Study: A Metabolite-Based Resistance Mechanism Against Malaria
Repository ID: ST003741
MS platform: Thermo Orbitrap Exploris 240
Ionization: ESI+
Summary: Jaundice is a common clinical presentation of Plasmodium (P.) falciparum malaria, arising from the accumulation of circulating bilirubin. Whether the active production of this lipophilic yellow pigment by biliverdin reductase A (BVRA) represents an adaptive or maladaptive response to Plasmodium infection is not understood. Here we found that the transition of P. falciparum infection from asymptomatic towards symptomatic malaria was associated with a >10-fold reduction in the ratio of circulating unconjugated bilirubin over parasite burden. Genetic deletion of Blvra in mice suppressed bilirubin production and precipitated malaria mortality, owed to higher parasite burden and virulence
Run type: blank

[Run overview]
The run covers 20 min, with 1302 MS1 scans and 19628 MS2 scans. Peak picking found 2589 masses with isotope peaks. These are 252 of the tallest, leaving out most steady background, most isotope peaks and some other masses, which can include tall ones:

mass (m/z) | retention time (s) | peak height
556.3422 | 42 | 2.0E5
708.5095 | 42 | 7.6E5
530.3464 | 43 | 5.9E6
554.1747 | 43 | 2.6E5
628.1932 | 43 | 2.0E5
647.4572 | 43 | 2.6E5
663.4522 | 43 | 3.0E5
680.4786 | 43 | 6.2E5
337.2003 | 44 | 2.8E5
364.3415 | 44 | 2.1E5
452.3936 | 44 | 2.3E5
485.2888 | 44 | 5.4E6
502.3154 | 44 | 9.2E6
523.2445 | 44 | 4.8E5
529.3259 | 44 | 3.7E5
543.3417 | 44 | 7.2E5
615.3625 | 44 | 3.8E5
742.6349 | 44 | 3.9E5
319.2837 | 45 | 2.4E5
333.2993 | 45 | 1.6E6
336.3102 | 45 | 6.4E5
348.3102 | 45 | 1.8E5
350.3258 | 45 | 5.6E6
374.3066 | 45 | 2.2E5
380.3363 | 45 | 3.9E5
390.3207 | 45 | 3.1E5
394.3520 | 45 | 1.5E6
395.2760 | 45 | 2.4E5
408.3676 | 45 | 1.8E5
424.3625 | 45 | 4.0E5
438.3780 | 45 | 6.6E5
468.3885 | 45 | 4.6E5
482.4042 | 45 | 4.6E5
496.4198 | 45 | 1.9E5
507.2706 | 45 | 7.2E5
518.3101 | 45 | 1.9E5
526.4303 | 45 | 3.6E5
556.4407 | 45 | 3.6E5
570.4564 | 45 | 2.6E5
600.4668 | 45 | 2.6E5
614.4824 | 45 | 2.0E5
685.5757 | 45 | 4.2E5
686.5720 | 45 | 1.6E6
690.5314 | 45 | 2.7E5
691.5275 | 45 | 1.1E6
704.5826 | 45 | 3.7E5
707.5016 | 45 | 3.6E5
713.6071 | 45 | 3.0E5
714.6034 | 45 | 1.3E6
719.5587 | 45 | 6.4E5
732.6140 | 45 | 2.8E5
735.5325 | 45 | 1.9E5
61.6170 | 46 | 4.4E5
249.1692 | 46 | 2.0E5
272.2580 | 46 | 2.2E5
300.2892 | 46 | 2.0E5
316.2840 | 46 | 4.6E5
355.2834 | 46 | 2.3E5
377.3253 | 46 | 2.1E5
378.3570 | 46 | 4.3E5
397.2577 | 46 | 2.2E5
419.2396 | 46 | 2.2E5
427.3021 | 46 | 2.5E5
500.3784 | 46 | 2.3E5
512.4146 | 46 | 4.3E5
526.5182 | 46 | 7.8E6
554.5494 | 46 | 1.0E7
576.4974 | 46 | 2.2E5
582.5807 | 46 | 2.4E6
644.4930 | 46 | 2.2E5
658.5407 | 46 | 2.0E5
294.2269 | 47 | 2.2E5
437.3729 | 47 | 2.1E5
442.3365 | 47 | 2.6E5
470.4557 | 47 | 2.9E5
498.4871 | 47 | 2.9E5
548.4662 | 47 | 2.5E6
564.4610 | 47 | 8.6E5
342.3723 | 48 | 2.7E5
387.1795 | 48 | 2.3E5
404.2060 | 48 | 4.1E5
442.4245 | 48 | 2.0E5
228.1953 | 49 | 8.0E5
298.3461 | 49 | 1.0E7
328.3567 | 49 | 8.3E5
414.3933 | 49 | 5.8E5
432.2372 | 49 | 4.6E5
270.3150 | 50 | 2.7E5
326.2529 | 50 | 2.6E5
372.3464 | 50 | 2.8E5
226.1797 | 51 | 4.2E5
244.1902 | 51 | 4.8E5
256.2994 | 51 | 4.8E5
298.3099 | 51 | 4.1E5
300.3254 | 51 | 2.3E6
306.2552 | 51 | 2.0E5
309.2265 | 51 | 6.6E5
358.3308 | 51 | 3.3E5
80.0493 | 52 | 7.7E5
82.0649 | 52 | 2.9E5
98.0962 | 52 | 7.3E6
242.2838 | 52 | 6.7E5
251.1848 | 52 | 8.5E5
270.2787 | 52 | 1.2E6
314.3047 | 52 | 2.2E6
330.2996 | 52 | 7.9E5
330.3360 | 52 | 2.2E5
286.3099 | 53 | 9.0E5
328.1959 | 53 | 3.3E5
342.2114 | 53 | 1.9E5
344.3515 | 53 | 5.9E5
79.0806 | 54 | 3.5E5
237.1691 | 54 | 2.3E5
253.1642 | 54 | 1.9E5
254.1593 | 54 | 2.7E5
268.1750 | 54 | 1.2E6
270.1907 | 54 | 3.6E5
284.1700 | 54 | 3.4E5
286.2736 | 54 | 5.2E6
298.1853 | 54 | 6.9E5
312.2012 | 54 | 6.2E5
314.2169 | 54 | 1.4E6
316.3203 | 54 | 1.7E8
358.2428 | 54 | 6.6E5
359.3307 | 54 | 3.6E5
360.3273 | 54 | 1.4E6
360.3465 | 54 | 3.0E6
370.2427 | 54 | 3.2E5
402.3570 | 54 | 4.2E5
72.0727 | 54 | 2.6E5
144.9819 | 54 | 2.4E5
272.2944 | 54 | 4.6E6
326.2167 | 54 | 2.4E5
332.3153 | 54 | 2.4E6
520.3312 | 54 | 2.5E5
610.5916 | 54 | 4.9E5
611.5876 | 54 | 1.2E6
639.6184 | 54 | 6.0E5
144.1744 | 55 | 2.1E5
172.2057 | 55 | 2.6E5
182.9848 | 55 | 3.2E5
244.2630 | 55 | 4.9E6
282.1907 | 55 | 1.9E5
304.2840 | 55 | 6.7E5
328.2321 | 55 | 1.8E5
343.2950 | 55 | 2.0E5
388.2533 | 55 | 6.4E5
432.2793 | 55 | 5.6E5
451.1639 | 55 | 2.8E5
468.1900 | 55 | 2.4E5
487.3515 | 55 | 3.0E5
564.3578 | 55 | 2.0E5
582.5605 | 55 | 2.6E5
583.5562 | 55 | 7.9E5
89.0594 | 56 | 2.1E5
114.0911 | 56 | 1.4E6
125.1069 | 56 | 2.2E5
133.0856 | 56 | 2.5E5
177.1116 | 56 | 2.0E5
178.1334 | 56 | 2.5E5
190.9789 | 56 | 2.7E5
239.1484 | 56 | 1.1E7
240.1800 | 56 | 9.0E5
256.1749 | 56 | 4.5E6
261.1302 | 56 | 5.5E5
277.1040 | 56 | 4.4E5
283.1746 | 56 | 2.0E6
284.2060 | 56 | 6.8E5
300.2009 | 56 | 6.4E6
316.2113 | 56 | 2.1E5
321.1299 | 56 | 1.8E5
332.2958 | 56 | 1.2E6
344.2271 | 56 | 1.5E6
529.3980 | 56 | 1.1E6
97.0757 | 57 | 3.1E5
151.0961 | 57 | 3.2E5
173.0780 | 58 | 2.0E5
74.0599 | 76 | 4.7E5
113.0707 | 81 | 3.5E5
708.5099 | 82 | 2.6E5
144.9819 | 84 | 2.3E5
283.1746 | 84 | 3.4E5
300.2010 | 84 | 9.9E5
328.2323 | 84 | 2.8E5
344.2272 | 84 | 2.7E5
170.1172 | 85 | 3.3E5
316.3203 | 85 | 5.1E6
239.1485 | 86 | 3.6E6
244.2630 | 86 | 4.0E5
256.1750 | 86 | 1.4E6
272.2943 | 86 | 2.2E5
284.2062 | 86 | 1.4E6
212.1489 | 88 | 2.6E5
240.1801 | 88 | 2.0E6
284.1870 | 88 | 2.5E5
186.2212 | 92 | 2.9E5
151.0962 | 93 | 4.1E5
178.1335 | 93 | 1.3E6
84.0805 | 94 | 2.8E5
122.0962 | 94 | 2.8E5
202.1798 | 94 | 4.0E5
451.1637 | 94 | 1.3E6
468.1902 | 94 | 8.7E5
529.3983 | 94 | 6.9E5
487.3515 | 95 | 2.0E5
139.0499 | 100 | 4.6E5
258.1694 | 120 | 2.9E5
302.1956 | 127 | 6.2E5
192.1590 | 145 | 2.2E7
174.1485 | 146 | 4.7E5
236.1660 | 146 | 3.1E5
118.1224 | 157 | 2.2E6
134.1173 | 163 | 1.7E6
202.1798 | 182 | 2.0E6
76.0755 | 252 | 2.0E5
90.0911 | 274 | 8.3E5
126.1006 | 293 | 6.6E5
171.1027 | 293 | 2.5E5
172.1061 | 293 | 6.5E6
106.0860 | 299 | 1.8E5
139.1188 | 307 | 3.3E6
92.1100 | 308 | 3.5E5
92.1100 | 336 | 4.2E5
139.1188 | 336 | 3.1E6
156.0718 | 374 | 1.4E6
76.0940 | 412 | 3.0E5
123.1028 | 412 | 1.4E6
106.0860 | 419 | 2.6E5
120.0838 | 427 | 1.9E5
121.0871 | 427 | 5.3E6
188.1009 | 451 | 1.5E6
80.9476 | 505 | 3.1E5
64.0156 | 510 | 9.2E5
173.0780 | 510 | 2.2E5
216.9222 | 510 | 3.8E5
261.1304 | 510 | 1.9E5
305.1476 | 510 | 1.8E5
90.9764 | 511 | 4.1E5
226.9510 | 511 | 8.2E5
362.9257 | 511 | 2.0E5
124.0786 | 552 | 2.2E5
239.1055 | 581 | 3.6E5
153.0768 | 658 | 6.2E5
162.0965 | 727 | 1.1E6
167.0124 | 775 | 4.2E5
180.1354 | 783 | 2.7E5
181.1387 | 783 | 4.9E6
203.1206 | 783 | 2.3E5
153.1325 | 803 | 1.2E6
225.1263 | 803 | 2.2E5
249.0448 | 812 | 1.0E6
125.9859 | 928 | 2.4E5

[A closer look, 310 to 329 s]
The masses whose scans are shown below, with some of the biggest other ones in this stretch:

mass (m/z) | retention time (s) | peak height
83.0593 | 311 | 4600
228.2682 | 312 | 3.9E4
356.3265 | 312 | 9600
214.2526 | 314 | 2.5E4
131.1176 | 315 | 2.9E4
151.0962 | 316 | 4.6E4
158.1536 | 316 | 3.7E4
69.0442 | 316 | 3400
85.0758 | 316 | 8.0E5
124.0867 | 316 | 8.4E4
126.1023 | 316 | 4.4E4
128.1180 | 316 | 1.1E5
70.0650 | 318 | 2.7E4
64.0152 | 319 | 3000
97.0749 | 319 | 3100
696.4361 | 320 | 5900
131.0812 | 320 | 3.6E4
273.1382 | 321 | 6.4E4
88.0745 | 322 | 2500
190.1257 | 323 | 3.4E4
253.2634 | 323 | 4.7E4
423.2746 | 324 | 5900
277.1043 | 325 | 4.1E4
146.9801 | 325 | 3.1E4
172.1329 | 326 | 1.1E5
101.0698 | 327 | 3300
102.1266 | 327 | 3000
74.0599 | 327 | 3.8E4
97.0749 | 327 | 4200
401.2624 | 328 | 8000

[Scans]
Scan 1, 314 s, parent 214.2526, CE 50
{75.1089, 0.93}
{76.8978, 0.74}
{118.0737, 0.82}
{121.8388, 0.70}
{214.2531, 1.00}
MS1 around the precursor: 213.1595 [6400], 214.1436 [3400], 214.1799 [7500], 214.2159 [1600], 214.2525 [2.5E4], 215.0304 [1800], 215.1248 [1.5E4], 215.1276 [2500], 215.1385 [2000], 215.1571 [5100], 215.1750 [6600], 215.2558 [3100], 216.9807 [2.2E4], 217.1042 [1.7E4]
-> Best ion formula, uncertain: C14H32N+. Some main peaks are unassigned, so the spectrum may be mixed.

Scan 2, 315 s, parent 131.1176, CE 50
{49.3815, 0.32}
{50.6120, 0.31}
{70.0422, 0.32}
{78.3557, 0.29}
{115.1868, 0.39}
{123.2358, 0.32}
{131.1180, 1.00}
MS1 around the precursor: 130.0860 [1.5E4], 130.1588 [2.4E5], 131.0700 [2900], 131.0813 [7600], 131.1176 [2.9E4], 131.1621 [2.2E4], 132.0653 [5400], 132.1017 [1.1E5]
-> The ion is C6H15N2O+. This scan alone may not settle the call. The spectrum may be mixed.

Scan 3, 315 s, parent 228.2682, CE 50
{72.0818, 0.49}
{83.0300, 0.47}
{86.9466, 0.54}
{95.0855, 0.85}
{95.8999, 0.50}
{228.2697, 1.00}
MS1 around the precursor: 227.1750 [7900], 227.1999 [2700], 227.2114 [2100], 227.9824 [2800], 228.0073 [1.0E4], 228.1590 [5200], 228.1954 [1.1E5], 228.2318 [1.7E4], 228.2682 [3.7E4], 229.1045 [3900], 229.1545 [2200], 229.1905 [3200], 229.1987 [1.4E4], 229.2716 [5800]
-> Best ion formula, uncertain: C15H34N+. This scan alone may not settle the call. The spectrum may be mixed.

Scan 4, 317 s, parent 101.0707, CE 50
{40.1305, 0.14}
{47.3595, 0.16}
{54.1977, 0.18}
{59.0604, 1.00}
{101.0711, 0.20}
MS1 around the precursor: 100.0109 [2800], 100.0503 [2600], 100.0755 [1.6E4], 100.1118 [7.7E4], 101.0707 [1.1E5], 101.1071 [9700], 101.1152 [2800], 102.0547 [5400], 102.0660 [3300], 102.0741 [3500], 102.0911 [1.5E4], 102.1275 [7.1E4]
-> Likely formula C4H8N2O ([M+H]+, ion C4H9N2O+). This scan alone may not settle the call.
Peaks: 59.0604 C2H7N2+ (C2H2O lost); 101.0711 C4H9N2O+ (precursor)

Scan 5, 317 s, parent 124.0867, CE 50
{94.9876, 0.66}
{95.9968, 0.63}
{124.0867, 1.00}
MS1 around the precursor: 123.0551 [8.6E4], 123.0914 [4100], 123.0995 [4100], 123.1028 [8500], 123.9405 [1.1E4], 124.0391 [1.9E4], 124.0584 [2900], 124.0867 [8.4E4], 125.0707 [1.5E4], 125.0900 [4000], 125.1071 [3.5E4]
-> The ion is C6H10N3+. This scan alone may not settle the call.

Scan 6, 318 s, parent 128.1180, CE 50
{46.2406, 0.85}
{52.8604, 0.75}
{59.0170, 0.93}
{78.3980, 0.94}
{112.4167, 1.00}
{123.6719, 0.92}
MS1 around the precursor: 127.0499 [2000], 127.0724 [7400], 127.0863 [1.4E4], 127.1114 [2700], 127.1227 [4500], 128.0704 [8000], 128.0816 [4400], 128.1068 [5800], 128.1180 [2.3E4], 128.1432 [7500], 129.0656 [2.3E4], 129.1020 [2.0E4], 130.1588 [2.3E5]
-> The ion is C6H14N3+. This scan alone may not settle the call. Some main peaks are unassigned, so the spectrum may be mixed. The spectrum may be mixed.

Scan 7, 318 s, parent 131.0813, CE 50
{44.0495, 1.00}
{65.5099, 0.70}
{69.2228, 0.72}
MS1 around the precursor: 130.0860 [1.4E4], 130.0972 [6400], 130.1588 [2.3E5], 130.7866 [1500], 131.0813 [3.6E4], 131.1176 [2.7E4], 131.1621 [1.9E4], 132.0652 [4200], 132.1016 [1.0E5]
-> The ion is C5H11N2O2+. This ion alone may not settle the call. The spectrum may be mixed.

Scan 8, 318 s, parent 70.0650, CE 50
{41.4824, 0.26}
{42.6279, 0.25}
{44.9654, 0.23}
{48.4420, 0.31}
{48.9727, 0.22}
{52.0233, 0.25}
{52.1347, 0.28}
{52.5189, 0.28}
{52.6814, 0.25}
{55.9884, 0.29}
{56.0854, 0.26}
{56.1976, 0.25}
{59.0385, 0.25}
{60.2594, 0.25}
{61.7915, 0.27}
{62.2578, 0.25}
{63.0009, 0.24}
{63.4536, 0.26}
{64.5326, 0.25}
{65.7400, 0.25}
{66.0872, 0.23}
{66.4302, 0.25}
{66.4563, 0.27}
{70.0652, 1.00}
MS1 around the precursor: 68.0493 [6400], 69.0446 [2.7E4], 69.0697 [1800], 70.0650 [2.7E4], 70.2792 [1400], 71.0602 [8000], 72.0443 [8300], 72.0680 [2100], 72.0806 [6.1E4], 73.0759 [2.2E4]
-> The ion is C4H8N+. May be an in-source fragment. Some main peaks are unassigned, so the spectrum may be mixed.

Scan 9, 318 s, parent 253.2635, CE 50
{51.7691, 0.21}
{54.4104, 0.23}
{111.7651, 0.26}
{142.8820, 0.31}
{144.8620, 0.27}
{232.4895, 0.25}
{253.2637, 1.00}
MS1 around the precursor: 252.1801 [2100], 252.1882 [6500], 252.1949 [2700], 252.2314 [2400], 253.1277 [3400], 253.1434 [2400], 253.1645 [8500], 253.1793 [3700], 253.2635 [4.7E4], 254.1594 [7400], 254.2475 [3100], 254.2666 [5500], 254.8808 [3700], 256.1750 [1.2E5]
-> Best ion formula, uncertain: C16H33N2+. This scan alone may not settle the call. Some main peaks are unassigned, so the spectrum may be mixed.

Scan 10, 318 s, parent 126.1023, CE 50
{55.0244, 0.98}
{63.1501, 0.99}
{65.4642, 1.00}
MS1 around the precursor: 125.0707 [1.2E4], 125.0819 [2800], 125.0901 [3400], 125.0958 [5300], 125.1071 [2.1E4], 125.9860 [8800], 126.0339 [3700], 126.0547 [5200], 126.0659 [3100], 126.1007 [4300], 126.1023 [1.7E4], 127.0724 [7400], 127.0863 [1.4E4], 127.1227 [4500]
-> Best ion formula, uncertain: C6H12N3+. This ion alone may not settle the call. Some main peaks are unassigned, so the spectrum may be mixed. The spectrum may be mixed.

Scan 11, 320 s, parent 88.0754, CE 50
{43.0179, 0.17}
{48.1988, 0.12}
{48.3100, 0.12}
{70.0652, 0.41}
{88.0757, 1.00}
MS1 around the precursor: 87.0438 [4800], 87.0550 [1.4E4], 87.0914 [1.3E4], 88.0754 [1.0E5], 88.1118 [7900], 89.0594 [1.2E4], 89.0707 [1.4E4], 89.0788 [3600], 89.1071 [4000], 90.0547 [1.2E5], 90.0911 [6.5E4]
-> Likely formula C4H9NO ([M+H]+, ion C4H10NO+).
Peaks: 43.0179 C2H3O+ (C2H7N lost); 70.0652 C4H8N+ (H2O lost); 88.0757 C4H10NO+ (precursor)
Structure candidates for C4H9NO [M+H]+, most likely first: Dimethylacetamide, CC(=O)N(C)C 0.24; 3-aminobutan-2-one, CC(=O)C(C)N 0.07; pyrrolidin-3-ol, OC1CCNC1 0.04; 2-(1-Aziridinyl)ethanol, OCCN1CC1 0.03; something else 0.62

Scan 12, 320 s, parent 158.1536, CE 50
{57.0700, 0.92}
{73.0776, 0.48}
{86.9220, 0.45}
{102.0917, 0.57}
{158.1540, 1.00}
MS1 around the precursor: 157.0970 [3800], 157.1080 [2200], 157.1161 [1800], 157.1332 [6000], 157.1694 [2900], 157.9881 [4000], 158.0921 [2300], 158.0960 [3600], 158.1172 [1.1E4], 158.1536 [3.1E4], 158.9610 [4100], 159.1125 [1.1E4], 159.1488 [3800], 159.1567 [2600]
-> Likely formula C9H19NO ([M+H]+, ion C9H20NO+).
Peaks: 57.0700 C4H9+; 102.0917 C5H12NO+ (C4H8 lost); 158.1540 C9H20NO+ (precursor)
Structure candidates for C9H19NO [M+H]+, most likely first: N,N-dibutylformamide, CCCCN(C=O)CCCC 0.28; something else 0.72

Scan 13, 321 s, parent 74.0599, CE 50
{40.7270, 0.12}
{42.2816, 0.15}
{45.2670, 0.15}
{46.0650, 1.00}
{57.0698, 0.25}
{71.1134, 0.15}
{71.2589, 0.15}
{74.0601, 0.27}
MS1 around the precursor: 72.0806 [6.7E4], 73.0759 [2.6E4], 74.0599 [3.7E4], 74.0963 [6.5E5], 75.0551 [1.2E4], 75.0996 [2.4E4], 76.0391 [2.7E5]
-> Likely formula C3H7NO ([M+H]+, ion C3H8NO+). The spectrum may be mixed.
Peaks: 46.0650 C2H8N+ (CO lost); 74.0601 C3H8NO+ (precursor)
Structure candidates for C3H7NO [M+H]+, most likely first: Dimethylformamide, CN(C)C=O 0.49; N-Methylacetamide, CNC(C)=O 0.11; something else 0.40

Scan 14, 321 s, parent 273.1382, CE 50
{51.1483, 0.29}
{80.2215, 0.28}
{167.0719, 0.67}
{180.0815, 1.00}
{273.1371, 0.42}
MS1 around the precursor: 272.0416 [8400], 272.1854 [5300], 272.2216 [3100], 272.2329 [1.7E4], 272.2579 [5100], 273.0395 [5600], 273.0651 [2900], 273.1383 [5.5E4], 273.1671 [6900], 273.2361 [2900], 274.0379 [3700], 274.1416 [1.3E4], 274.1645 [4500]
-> The ion is C19H17N2+. This scan alone may not settle the call.
Peaks: 167.0719 C12H9N+•; 180.0815 C13H10N+ (C6H7N lost); 273.1371 C19H17N2+ (precursor)
Structure candidates for C19H16N2 [M+H]+, most likely first: N=C1C=CC(=C(c2ccccc2)c2ccc(N)cc2)C=C1 0.32; something else 0.68

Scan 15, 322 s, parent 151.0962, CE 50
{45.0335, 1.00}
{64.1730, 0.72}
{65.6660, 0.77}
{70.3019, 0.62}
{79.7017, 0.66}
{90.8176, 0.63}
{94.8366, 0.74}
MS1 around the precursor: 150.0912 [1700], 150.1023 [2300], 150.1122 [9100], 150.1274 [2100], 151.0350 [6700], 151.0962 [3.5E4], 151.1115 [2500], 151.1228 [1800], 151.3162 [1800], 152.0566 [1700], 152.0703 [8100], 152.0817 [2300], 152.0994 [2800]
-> The ion is C6H15O4+. This scan alone may not settle the call. Some main peaks are unassigned, so the spectrum may be mixed.

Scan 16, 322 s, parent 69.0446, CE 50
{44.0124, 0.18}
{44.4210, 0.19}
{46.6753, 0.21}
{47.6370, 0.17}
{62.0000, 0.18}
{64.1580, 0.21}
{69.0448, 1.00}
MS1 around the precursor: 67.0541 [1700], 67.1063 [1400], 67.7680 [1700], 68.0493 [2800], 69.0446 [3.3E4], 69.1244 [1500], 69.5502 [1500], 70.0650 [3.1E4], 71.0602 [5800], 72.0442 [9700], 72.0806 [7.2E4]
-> The ion is C3H5N2+. May be an in-source fragment. Some main peaks are unassigned, so the spectrum may be mixed.

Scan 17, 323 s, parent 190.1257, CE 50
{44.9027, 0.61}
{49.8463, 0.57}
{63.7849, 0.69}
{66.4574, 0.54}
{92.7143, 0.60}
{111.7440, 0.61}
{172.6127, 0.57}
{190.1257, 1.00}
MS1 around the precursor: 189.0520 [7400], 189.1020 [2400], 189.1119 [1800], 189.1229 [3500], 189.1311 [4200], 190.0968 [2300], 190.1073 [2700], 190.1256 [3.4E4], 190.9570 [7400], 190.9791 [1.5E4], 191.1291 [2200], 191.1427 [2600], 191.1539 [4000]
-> Best ion formula, uncertain: C9H20NOS+. This scan alone may not settle the call. Some main peaks are unassigned, so the spectrum may be mixed.

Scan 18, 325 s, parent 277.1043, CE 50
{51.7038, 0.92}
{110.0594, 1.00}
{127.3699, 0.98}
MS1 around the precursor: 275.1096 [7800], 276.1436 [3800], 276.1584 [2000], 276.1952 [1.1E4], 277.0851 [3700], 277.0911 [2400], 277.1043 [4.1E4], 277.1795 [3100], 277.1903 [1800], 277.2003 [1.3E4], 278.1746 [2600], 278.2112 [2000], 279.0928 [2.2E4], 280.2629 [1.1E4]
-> Best ion formula, uncertain: C10H22KO6+. This ion alone may not settle the call. Some main peaks are unassigned, so the spectrum may be mixed.

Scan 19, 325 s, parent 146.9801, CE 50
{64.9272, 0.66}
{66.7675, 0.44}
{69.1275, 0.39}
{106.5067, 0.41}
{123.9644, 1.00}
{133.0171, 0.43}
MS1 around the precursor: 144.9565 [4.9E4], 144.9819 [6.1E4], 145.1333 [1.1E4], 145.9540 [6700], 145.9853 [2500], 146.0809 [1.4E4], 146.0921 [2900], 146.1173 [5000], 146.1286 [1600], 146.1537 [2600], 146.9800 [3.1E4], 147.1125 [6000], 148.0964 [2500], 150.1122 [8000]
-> Reads as inorganic or metal-containing ion. This scan alone may not settle the call.

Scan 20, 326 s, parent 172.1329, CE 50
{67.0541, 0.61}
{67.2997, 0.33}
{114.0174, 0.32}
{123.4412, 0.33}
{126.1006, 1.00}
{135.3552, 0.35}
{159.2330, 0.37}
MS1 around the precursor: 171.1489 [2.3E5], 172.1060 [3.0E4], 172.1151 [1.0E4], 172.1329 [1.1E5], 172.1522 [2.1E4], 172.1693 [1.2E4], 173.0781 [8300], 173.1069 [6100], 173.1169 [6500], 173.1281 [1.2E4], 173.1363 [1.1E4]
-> The ion is C9H18NO2+. Some main peaks are unassigned, so the spectrum may be mixed.

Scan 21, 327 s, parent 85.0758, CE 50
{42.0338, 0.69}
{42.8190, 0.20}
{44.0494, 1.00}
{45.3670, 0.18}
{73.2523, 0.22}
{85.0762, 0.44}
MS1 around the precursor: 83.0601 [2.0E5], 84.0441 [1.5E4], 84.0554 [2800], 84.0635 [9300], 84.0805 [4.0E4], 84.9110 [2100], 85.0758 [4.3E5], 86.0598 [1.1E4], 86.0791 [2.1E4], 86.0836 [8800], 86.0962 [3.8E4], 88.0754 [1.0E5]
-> The ion is C4H9N2+.
Peaks: 42.0338 C2H4N+ (C2H5N lost); 44.0494 C2H6N+ (C2H3N lost); 85.0762 C4H9N2+ (precursor)

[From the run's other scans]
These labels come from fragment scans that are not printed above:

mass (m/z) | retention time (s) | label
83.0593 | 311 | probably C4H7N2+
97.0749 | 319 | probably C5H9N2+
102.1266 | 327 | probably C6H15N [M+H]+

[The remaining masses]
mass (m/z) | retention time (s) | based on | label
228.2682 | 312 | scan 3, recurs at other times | tentatively C15H34N+ (the spectrum may be mixed) (perhaps background, or a peak's tail)
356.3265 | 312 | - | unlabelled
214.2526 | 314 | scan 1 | tentatively C14H32N+ (the spectrum may be mixed)
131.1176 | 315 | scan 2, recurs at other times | probably C6H15N2O+ (the spectrum may be mixed) (perhaps background, or a peak's tail)
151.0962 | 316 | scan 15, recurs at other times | probably C6H15O4+ (the spectrum may be mixed) (perhaps background, or a peak's tail)
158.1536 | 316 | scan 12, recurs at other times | probably C9H19NO [M+H]+ (perhaps background, or a peak's tail)
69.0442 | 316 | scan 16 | probably C3H5N2+ (the spectrum may be mixed)
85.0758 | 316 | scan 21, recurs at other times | C4H9N2+ (perhaps background, or a peak's tail)
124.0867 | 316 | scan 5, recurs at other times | probably C6H10N3+ (perhaps background, or a peak's tail)
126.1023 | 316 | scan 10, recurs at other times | tentatively C6H12N3+ (the spectrum may be mixed) (perhaps background, or a peak's tail)
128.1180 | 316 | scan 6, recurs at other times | probably C6H14N3+ (the spectrum may be mixed) (perhaps background, or a peak's tail)
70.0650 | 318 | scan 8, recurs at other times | probably C4H8N+ (the spectrum may be mixed) (perhaps background, or a peak's tail)
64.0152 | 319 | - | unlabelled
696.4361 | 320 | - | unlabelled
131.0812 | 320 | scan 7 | probably C5H11N2O2+ (the spectrum may be mixed)
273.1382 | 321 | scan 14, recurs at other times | probably C19H17N2+ (perhaps background, or a peak's tail)
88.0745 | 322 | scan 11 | probably C4H9NO [M+H]+
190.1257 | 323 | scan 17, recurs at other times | tentatively C9H20NOS+ (the spectrum may be mixed) (perhaps background, or a peak's tail)
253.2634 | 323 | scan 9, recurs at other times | tentatively C16H33N2+ (the spectrum may be mixed) (perhaps background, or a peak's tail)
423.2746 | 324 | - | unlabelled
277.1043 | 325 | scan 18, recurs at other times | tentatively C10H22KO6+ (the spectrum may be mixed) (perhaps background, or a peak's tail)
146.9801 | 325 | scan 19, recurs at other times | probably an inorganic or metal-containing ion (perhaps background, or a peak's tail)
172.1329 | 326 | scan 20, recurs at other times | probably C9H18NO2+ (the spectrum may be mixed) (perhaps background, or a peak's tail)
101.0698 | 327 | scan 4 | probably C4H8N2O [M+H]+
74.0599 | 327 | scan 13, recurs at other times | probably C3H7NO [M+H]+ (the spectrum may be mixed) (perhaps background, or a peak's tail)
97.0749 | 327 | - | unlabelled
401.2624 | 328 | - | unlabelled